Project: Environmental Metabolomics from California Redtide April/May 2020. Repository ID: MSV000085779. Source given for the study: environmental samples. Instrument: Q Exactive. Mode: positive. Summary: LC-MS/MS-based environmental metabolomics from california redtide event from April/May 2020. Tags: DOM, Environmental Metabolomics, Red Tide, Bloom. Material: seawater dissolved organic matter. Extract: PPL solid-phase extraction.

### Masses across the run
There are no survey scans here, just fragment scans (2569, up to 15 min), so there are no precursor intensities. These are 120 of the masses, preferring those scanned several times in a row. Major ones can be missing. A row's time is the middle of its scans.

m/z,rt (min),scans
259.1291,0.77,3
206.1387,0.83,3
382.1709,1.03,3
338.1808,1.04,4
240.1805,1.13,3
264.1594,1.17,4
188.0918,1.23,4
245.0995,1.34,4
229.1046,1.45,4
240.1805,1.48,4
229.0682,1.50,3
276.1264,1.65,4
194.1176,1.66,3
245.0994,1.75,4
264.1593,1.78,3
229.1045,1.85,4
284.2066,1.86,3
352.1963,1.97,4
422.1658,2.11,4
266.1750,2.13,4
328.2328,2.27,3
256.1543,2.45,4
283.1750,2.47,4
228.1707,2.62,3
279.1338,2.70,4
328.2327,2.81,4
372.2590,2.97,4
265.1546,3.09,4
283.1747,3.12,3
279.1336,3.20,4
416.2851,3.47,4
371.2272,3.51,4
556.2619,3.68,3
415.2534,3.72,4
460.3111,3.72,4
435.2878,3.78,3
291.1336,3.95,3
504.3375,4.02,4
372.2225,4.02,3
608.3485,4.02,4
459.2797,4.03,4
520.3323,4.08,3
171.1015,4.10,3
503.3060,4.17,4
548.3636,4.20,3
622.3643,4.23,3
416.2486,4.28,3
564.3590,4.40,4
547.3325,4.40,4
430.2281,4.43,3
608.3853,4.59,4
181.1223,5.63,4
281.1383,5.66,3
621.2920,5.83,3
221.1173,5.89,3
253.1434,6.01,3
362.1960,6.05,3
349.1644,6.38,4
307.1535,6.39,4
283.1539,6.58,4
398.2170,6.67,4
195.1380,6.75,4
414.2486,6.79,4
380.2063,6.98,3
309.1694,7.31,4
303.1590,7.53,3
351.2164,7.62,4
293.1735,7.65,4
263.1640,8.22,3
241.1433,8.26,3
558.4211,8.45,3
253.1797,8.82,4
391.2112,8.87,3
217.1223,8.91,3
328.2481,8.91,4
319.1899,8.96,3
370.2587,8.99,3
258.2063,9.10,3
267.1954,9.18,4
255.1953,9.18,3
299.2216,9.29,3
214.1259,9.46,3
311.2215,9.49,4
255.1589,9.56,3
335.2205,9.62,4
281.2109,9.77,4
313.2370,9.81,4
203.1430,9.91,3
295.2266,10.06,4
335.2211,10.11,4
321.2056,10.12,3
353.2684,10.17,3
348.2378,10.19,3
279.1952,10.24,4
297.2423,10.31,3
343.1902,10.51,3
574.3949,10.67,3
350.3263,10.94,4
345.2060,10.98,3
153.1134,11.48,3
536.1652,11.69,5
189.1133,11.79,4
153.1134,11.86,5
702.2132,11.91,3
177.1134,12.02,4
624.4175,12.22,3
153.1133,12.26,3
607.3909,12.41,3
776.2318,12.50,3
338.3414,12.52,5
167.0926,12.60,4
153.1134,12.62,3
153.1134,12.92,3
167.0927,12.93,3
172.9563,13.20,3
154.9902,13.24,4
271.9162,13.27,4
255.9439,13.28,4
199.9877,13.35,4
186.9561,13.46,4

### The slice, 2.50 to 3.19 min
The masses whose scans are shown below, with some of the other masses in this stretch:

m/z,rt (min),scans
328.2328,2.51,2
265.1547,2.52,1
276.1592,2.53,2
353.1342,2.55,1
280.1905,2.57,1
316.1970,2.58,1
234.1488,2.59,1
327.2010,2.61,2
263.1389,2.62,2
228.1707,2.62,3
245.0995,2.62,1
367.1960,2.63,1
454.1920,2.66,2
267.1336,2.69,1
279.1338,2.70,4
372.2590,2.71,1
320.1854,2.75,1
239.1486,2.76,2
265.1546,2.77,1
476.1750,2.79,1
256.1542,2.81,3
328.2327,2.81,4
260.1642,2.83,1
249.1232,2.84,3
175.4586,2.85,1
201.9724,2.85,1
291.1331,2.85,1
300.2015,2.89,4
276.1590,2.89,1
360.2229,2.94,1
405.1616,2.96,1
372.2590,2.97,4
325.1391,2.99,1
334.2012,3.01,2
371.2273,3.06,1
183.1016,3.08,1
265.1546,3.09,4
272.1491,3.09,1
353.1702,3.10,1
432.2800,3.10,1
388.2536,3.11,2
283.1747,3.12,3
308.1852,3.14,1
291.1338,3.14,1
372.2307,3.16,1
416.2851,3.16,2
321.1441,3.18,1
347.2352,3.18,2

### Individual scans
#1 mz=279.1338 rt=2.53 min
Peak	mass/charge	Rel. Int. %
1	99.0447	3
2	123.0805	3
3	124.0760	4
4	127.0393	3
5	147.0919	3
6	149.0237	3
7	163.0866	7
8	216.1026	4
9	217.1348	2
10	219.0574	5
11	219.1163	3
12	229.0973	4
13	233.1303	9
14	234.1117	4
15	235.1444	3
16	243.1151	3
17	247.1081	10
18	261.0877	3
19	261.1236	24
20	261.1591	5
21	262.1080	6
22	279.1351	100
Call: Ion formula probably C14H19N2O4+.
Peaks:
99.0447 C5H7O2+ (C9H12N2O2 lost)
124.0760 C7H10NO+ (C7H9NO3 lost)
127.0393 C6H7O3+ (C8H12N2O lost)
147.0919 C9H11N2+ (C5H8O4 lost)
149.0237 C8H5O3+ (C6H14N2O lost)
163.0866 C9H11N2O+ (C5H8O3 lost)
216.1026 C13H14NO2+ (CH5NO2 lost)
217.1348 C13H17N2O+ (CH2O3 lost)
229.0973 C13H13N2O2+
233.1303 C13H17N2O2+ (CH2O2 lost)
235.1444 C13H19N2O2+ (CO2 lost)
247.1081 C13H15N2O3+ (CH4O lost)
261.1236 C14H17N2O3+ (H2O lost)
262.1080 C14H16NO4+ (NH3 lost)
279.1351 C14H19N2O4+ precursor

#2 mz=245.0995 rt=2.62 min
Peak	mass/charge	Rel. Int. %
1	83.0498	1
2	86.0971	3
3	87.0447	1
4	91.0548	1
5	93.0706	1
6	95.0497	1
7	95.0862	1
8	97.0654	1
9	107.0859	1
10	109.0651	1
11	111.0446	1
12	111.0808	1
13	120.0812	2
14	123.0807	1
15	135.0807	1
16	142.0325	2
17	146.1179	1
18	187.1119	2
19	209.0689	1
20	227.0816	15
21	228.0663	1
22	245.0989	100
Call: Small ions: 120.0812 C8H10N+, 109.0651 C7H9O+, 107.0859 C8H11+, 95.0862 C7H11+, 95.0497 C6H7O+, 93.0706 C7H9+, 91.0548 C7H7+, 87.0447 C4H7O2+, 83.0498 C5H7O+.

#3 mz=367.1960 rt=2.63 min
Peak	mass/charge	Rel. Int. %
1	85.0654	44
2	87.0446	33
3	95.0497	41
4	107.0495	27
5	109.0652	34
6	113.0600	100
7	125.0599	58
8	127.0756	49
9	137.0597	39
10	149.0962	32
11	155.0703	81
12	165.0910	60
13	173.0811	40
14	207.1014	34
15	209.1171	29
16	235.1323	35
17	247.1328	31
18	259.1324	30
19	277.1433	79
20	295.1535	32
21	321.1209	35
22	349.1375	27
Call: Small ions: 155.0703 C8H11O3+, 149.0962 C10H13O+, 127.0756 C7H11O2+, 125.0599 C7H9O2+, 113.0600 C6H9O2+, 109.0652 C7H9O+, 107.0495 C7H7O+, 95.0497 C6H7O+, 87.0446 C4H7O2+, 85.0654 C5H9O+.

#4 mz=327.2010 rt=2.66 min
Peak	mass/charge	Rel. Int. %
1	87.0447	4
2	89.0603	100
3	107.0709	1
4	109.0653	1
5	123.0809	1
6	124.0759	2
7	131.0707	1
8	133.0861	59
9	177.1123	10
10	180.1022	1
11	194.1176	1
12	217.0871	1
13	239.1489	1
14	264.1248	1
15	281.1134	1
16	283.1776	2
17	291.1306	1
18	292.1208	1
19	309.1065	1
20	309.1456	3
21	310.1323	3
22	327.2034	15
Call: [M+H]+ of C14H30O8; a weak lead is heptaethylene glycol, OCCOCCOCCOCCOCCOCCOCCO or something close to it.
Chance of each structure for C14H30O8 [M+H]+:
heptaethylene glycol, OCCOCCOCCOCCOCCOCCOCCO, p=0.14
something else, p=0.86
Peaks:
87.0447 C4H7O2+
89.0603 C4H9O2+
177.1123 C8H17O4+ (C6H14O4 lost)
327.2034 C14H31O8+ precursor

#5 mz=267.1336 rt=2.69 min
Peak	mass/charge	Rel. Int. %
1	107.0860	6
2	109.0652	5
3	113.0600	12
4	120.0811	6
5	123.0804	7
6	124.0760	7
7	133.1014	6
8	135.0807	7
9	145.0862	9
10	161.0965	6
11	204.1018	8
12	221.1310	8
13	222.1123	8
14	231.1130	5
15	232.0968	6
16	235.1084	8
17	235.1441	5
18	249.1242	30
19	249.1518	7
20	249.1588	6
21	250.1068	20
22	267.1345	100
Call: Ion formula probably C13H19N2O4+.
Peaks:
107.0860 C8H11+ (C5H8N2O4 lost)
109.0652 C7H9O+ (C6H10N2O3 lost)
113.0600 C6H9O2+ (C7H10N2O2 lost)
120.0811 C8H10N+ (C5H9NO4 lost)
124.0760 C7H10NO+ (C6H9NO3 lost)
161.0965 C11H13O+ (C2H6N2O3 lost)
204.1018 C12H14NO2+ (CH5NO2 lost)
222.1123 C12H16NO3+ (CH3NO lost)
231.1130 C13H15N2O2+ (2 H2O lost)
232.0968 C13H14NO3+ (H2O + NH3 lost)
235.1084 C12H15N2O3+ (CH4O lost)
249.1242 C13H17N2O3+ (H2O lost)
267.1345 C13H19N2O4+ precursor

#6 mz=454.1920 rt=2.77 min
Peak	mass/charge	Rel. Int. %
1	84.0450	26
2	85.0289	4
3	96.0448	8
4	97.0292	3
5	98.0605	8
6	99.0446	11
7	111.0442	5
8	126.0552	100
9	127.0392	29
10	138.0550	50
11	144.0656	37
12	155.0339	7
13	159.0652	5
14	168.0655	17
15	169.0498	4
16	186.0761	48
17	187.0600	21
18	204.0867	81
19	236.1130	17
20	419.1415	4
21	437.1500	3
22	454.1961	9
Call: Ion C18H32NO12+, likely [M+H]+ of C18H31NO12; structure open. Class: Organooxygen compounds.
Peaks:
84.0450 C4H6NO+
96.0448 C5H6NO+
98.0605 C5H8NO+
99.0446 C5H7O2+
111.0442 C6H7O2+
126.0552 C6H8NO2+
127.0392 C6H7O3+
138.0550 C7H8NO2+
144.0656 C6H10NO3+
155.0339 C7H7O4+
159.0652 C7H11O4+
168.0655 C8H10NO3+
169.0498 C8H9O4+
186.0761 C8H12NO4+
187.0600 C8H11O5+
204.0867 C8H14NO5+
236.1130 C9H18NO6+
454.1961 C18H32NO12+ precursor

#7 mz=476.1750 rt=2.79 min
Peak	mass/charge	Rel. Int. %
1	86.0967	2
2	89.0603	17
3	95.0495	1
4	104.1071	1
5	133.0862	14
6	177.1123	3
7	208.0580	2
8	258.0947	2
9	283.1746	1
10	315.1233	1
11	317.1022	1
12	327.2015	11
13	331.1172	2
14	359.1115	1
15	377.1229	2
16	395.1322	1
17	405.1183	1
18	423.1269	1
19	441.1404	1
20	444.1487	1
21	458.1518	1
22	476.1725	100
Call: Small ions: 104.1071 C5H14NO+, 95.0495 C6H7O+, 89.0603 C4H9O2+, 86.0967 C5H12N+. Commonly read as 89.0603 (polyethylene glycol unit), though other structures fit.

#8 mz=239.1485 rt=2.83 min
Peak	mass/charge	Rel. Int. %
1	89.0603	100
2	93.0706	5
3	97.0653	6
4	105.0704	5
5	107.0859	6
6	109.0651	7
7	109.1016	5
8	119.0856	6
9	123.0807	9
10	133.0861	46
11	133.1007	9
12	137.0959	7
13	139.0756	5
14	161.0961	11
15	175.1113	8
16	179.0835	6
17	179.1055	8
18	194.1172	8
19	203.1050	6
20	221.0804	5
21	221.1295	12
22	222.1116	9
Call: Formula candidates: C10H23O6+, score 0.52. Top candidate: [M+H]+ of C10H22O6. If C10H23O6+: fragment formulas: 139.0756 C8H11O2+, 137.0959 C9H13O+, 119.0856 C9H11+, 109.1016 C8H13+, 109.0651 C7H9O+, 107.0859 C8H11+, 105.0704 C8H9+, 97.0653 C6H9O+, 93.0706 C7H9+, 89.0603 C4H9O2+.

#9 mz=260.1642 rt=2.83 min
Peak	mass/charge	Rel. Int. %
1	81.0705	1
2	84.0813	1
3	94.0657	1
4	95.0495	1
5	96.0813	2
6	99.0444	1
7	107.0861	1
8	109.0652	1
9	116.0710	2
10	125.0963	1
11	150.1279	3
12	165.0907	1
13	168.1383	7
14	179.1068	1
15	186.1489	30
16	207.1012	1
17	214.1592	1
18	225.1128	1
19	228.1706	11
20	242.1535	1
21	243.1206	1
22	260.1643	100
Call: Ion C16H22NO2+, likely [M+H]+ of C16H21NO2; structure open.

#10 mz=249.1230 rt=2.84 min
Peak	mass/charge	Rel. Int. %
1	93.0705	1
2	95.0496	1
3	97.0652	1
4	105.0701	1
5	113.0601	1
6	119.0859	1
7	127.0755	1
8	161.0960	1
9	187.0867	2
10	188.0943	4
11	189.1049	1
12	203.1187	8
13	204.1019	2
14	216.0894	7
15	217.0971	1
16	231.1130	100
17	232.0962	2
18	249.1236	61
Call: Ion C13H17N2O3+, likely [M+H]+ of C13H16N2O3; structure open.
Chance of each structure for C13H16N2O3 [M+H]+:
Cc1c(N)c(O)c2c(C)c3n(c2c1O)CCC3O, p=0.05
Cc1c(CO)c2c(n1C)C(=O)C=C(N(C)C)C2=O, p=0.05
CC1=C(N2CC2)C(=O)C(CCO)=C(N2CC2)C1=O, p=0.03
something else, p=0.87
Peaks:
203.1187 C12H15N2O+ (CH2O2 lost)
231.1130 C13H15N2O2+ (H2O lost)
249.1236 C13H17N2O3+ precursor

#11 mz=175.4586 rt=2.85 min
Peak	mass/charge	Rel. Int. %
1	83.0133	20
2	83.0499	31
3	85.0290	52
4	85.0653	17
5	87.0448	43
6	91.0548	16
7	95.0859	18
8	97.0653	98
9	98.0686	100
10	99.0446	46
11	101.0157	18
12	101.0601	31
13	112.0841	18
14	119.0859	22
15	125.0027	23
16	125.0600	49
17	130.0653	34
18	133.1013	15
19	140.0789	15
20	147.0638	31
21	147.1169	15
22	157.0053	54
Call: Not annotated.

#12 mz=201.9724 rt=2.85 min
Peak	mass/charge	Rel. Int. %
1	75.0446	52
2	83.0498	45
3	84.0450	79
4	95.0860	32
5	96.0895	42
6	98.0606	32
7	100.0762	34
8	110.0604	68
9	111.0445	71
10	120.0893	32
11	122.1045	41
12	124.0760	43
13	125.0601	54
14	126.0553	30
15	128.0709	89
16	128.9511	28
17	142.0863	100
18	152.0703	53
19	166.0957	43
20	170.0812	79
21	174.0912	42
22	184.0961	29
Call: Unknown.

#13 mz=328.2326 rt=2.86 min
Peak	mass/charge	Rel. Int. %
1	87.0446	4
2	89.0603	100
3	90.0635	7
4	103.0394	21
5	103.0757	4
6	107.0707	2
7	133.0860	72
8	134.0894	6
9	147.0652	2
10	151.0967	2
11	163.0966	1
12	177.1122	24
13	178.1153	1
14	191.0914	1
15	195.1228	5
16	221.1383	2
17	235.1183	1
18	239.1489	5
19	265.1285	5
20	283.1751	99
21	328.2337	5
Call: [M+NH4]+ of C14H30O7; best candidate, uncertain: CCOCCOCCOCCOCCOCCOCCO. Class: Organooxygen compounds.
Chance of each structure for C14H30O7 [M+NH4]+:
CCOCCOCCOCCOCCOCCOCCO, p=0.62
something else, p=0.38
Peaks:
87.0446 C4H7O2+
89.0603 C4H9O2+
103.0394 C4H7O3+
177.1122 C8H17O4+
195.1228 C8H19O5+ (C6H15NO2 lost)
239.1489 C10H23O6+ (C4H11NO lost)
328.2337 C14H34NO7+ precursor

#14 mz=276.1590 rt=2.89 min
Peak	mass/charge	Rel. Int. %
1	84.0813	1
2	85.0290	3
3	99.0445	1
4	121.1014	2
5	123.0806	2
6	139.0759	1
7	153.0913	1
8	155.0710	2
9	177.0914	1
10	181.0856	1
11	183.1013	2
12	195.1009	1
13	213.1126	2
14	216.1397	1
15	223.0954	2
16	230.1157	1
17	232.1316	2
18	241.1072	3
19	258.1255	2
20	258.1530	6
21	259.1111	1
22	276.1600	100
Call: Ion C16H22NO3+, likely [M+H]+ of C16H21NO3; structure open.
Chance of each structure for C16H21NO3 [M+H]+:
Annotine, CC12CC34C5CCCN3CC=CC4(O)C1CC5OC2=O, p=0.29
something else, p=0.71
Peaks:
84.0813 C5H10N+ (C11H12O3 lost)
85.0290 C4H5O2+ (C12H17NO lost)
99.0445 C5H7O2+ (C11H15NO lost)
139.0759 C8H11O2+ (C8H11NO lost)
153.0913 C9H13O2+ (C7H9NO lost)
155.0710 C8H11O3+ (C8H11N lost)
177.0914 C11H13O2+ (C5H9NO lost)
181.0856 C10H13O3+ (C6H9N lost)
183.1013 C10H15O3+ (C6H7N lost)
216.1397 C14H18NO+ (C2H4O2 lost)
258.1255 C16H18O3+•
276.1600 C16H22NO3+ precursor

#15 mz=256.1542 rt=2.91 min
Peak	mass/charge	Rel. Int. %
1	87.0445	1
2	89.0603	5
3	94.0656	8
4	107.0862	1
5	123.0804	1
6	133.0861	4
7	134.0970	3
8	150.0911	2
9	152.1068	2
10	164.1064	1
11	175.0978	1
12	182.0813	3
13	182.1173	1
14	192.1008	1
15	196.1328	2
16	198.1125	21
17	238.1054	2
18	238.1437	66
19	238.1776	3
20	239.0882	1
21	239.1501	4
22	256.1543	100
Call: The ion is C13H22NO4+.
Peaks:
89.0603 C4H9O2+ (C9H13NO2 lost)
94.0656 C6H8N+ (C7H14O4 lost)
182.0813 C9H12NO3+ (C4H10O lost)
198.1125 C10H16NO3+ (C3H6O lost)
238.1437 C13H20NO3+ (H2O lost)
256.1543 C13H22NO4+ precursor

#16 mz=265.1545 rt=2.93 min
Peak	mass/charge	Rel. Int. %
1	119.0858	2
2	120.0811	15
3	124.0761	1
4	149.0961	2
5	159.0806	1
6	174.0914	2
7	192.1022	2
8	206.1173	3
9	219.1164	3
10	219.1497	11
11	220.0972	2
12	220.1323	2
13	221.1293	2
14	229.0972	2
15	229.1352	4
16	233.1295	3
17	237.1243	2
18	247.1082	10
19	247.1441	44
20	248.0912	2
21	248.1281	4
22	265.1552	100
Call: Ion C14H21N2O3+, likely [M+H]+ of C14H20N2O3; structure open. Class: Carboxylic acids and derivatives.
Peaks:
119.0858 C9H11+ (C5H10N2O3 lost)
120.0811 C8H10N+ (C6H11NO3 lost)
174.0914 C11H12NO+ (C3H9NO2 lost)
192.1022 C11H14NO2+ (C3H7NO lost)
206.1173 C12H16NO2+ (C2H5NO lost)
219.1497 C13H19N2O+ (CH2O2 lost)
220.0972 C12H14NO3+ (C2H7N lost)
229.1352 C14H17N2O+ (2 H2O lost)
233.1295 C13H17N2O2+ (CH4O lost)
237.1243 C12H17N2O3+ (C2H4 lost)
247.1441 C14H19N2O2+ (H2O lost)
248.1281 C14H18NO3+ (NH3 lost)
265.1552 C14H21N2O3+ precursor

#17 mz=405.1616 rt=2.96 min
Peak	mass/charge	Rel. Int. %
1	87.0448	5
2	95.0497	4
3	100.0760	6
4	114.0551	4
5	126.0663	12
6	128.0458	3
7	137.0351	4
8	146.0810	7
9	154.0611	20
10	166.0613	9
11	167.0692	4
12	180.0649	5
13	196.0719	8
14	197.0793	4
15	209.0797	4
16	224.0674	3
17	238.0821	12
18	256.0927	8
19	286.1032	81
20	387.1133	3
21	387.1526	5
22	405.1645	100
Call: Small ions: 166.0613 C7H8N3O2+, 126.0663 C5H8N3O+, 114.0551 C5H8NO2+, 100.0760 C5H10NO+, 87.0448 C4H7O2+.

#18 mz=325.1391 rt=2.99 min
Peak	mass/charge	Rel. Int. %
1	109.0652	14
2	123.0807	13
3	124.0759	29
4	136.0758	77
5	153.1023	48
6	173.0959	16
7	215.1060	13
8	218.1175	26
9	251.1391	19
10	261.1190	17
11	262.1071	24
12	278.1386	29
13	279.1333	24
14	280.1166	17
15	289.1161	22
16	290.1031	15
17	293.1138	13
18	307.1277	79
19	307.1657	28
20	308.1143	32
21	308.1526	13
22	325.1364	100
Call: Mass differences fit NH3 to 308.1143, CH4O to 293.1138, H2O + NH3 to 290.1031, C2H2O3 to 251.1391. Small ions: 153.1023 C8H13N2O+, 136.0758 C8H10NO+, 124.0759 C7H10NO+, 109.0652 C7H9O+. Commonly read as 136.0758 (tyrosine immonium), though other structures fit.

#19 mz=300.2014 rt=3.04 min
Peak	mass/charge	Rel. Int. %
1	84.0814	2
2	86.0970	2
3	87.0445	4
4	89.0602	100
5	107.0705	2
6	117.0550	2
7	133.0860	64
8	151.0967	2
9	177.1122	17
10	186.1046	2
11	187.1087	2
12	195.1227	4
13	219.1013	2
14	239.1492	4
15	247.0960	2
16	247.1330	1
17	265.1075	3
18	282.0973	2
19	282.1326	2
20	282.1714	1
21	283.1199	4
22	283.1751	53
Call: Hexaethylene glycol, OCCOCCOCCOCCOCCOCCO; C12H26O7, [M+NH4]+. No standard was run. Class: Organooxygen compounds.
Chance of each structure for C12H26O7 [M+NH4]+:
Hexaethylene glycol, OCCOCCOCCOCCOCCOCCO, p=0.95
something else, p=0.05
Peaks:
89.0602 C4H9O2+
239.1492 C10H23O6+ (C2H7NO lost)

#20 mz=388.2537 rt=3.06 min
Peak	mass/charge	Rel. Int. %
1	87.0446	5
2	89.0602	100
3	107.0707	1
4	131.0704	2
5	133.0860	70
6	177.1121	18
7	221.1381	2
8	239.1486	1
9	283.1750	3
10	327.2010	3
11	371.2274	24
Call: [M+NH4]+ of C16H34O9; best candidate, uncertain: Octaethylene glycol, OCCOCCOCCOCCOCCOCCOCCOCCO. Class: Organooxygen compounds.
Chance of each structure for C16H34O9 [M+NH4]+:
Octaethylene glycol, OCCOCCOCCOCCOCCOCCOCCOCCO, p=0.56
something else, p=0.44
Peaks:
87.0446 C4H7O2+
89.0602 C4H9O2+
177.1121 C8H17O4+

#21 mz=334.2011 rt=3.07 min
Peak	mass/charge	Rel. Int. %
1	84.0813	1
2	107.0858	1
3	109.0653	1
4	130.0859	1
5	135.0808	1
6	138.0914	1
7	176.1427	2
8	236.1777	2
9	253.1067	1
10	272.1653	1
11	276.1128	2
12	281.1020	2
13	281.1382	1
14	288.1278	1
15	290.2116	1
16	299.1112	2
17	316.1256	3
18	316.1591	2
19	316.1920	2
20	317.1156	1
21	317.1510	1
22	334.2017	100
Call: Ion C19H28NO4+, likely [M+H]+ of C19H27NO4; structure open.
Peaks:
84.0813 C5H10N+
107.0858 C8H11+
109.0653 C7H9O+
130.0859 C6H12NO2+
138.0914 C8H12NO+ (C11H16O3 lost)
236.1777 C15H24O2+•
272.1653 C17H22NO2+ (C2H6O2 lost)
290.2116 C18H28NO2+ (CO2 lost)
316.1920 C19H26NO3+ (H2O lost)
334.2017 C19H28NO4+ precursor

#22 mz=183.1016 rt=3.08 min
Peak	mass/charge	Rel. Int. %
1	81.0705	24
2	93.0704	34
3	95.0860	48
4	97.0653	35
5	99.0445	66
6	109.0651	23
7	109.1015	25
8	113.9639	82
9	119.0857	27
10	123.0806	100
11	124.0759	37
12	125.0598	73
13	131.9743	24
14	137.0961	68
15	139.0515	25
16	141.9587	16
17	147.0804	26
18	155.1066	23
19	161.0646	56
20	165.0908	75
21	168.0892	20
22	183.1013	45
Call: Ion C10H15O3+, likely [M+H]+ of C10H14O3; structure open.
Peaks:
81.0705 C6H9+ (C4H6O3 lost)
93.0704 C7H9+ (C3H6O3 lost)
95.0860 C7H11+ (C3H4O3 lost)
97.0653 C6H9O+ (C4H6O2 lost)
99.0445 C5H7O2+ (C5H8O lost)
109.0651 C7H9O+ (C3H6O2 lost)
109.1015 C8H13+ (C2H2O3 lost)
119.0857 C9H11+ (CH2O2 + H2O lost)
125.0598 C7H9O2+ (C3H6O lost)
137.0961 C9H13O+ (CH2O2 lost)
147.0804 C10H11O+ (2 H2O lost)
155.1066 C9H15O2+ (CO lost)
165.0908 C10H13O2+ (H2O lost)
183.1013 C10H15O3+ precursor

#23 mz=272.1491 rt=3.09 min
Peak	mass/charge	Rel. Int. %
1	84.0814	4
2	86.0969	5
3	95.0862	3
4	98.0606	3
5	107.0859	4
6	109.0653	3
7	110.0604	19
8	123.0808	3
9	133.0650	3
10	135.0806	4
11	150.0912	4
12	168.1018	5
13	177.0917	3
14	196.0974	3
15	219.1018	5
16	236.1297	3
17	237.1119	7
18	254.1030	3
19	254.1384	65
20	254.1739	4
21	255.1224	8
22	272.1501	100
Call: The ion is C13H22NO5+.

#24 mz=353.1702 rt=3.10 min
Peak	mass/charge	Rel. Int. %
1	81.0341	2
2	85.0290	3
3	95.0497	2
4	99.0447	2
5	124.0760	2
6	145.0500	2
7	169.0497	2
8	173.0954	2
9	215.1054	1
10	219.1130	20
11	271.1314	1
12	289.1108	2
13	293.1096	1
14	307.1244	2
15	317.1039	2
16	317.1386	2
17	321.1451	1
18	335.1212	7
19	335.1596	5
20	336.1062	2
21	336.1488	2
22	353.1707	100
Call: Small ions: 145.0500 C6H9O4+, 124.0760 C7H10NO+, 99.0447 C5H7O2+, 95.0497 C6H7O+, 85.0290 C4H5O2+, 81.0341 C5H5O+.

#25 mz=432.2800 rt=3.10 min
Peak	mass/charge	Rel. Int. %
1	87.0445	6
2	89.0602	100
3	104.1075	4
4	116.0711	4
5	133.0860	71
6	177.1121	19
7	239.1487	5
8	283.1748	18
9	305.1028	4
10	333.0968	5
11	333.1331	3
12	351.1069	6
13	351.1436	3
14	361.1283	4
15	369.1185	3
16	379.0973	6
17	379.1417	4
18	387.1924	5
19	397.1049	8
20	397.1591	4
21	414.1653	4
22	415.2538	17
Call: [M+NH4]+ of C18H38O10; best candidate, uncertain: Nonaethylene glycol, OCCOCCOCCOCCOCCOCCOCCOCCOCCO. Class: Organooxygen compounds.
Chance of each structure for C18H38O10 [M+NH4]+:
Nonaethylene glycol, OCCOCCOCCOCCOCCOCCOCCOCCOCCO, p=0.54
something else, p=0.46
Peaks:
87.0445 C4H7O2+
89.0602 C4H9O2+
177.1121 C8H17O4+

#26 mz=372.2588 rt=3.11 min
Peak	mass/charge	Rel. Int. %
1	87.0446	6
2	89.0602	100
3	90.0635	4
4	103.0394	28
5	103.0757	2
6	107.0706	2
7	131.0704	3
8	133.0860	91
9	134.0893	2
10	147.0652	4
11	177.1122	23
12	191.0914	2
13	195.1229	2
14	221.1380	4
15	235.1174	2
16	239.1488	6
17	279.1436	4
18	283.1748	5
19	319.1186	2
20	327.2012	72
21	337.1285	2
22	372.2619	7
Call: Ion C16H38NO8+, likely [M+NH4]+ of C16H34O8; structure open.
Chance of each structure for C16H34O8 [M+NH4]+:
CCOCCOCCOCCOCCOCCOCCOCCO, p=0.13
something else, p=0.87
Peaks:
87.0446 C4H7O2+
89.0602 C4H9O2+
103.0394 C4H7O3+
147.0652 C6H11O4+
177.1122 C8H17O4+
239.1488 C10H23O6+ (C6H15NO2 lost)
372.2619 C16H38NO8+ precursor

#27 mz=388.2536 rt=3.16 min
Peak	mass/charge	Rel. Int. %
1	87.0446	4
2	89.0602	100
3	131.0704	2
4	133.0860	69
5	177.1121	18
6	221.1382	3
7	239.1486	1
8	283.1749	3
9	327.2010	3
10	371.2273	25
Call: [M+NH4]+ of C16H34O9; best candidate, uncertain: Octaethylene glycol, OCCOCCOCCOCCOCCOCCOCCOCCO. Class: Organooxygen compounds.
Chance of each structure for C16H34O9 [M+NH4]+:
Octaethylene glycol, OCCOCCOCCOCCOCCOCCOCCOCCO, p=0.56
something else, p=0.44
Peaks:
87.0446 C4H7O2+
89.0602 C4H9O2+
177.1121 C8H17O4+

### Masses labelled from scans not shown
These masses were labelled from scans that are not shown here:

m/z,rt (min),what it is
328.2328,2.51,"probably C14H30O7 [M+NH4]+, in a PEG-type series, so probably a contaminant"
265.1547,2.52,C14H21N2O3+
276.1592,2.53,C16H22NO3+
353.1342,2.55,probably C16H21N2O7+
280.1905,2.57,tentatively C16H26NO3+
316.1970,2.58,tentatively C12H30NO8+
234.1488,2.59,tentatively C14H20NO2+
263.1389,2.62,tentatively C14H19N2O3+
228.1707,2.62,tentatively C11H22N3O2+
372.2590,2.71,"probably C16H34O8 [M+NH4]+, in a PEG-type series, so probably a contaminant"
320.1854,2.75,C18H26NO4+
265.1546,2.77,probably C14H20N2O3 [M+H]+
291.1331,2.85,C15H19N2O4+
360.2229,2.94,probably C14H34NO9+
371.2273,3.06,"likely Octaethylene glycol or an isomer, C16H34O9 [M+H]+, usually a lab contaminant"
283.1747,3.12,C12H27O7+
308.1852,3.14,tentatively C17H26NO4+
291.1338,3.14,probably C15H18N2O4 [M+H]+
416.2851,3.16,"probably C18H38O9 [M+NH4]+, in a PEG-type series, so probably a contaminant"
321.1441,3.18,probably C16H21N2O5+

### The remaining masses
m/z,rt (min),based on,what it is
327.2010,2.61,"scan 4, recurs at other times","tentatively heptaethylene glycol or an isomer, C14H30O8 [M+H]+, usually a lab contaminant (perhaps background, or a peak's tail)"
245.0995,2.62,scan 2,no label
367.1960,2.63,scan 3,no label
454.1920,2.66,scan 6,probably C18H31NO12 [M+H]+
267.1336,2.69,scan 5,tentatively C13H19N2O4+
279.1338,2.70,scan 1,tentatively C14H19N2O4+
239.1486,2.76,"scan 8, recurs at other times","no label (perhaps background, or a peak's tail)"
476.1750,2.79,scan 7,no label
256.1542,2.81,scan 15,C13H22NO4+
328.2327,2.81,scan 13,"tentatively CCOCCOCCOCCOCCOCCOCCO, C14H30O7 [M+NH4]+, usually a lab contaminant"
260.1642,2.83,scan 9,probably C16H21NO2 [M+H]+
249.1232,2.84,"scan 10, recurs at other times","probably C13H16N2O3 [M+H]+ (perhaps background, or a peak's tail)"
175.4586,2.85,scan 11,no label
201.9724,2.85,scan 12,no label
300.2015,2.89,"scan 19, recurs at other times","Hexaethylene glycol, C12H26O7 [M+NH4]+, usually a lab contaminant (perhaps background, or a peak's tail)"
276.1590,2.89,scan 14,probably C16H21NO3 [M+H]+
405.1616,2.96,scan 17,no label
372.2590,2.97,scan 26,"probably C16H34O8 [M+NH4]+, in a PEG-type series, so probably a contaminant"
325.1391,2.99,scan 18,no label
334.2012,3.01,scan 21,probably C19H27NO4 [M+H]+
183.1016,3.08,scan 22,probably C10H14O3 [M+H]+
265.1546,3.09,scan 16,probably C14H20N2O3 [M+H]+
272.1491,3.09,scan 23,probably C13H22NO5+
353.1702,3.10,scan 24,no label
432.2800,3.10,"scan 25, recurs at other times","tentatively Nonaethylene glycol, C18H38O10 [M+NH4]+, usually a lab contaminant (perhaps background, or a peak's tail)"
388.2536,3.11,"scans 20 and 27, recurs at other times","tentatively Octaethylene glycol, C16H34O9 [M+NH4]+, usually a lab contaminant (perhaps background, or a peak's tail)"
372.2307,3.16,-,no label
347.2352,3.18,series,"probably a PEG-type polymer or detergent, in a series 44.026 Da apart in neutral mass"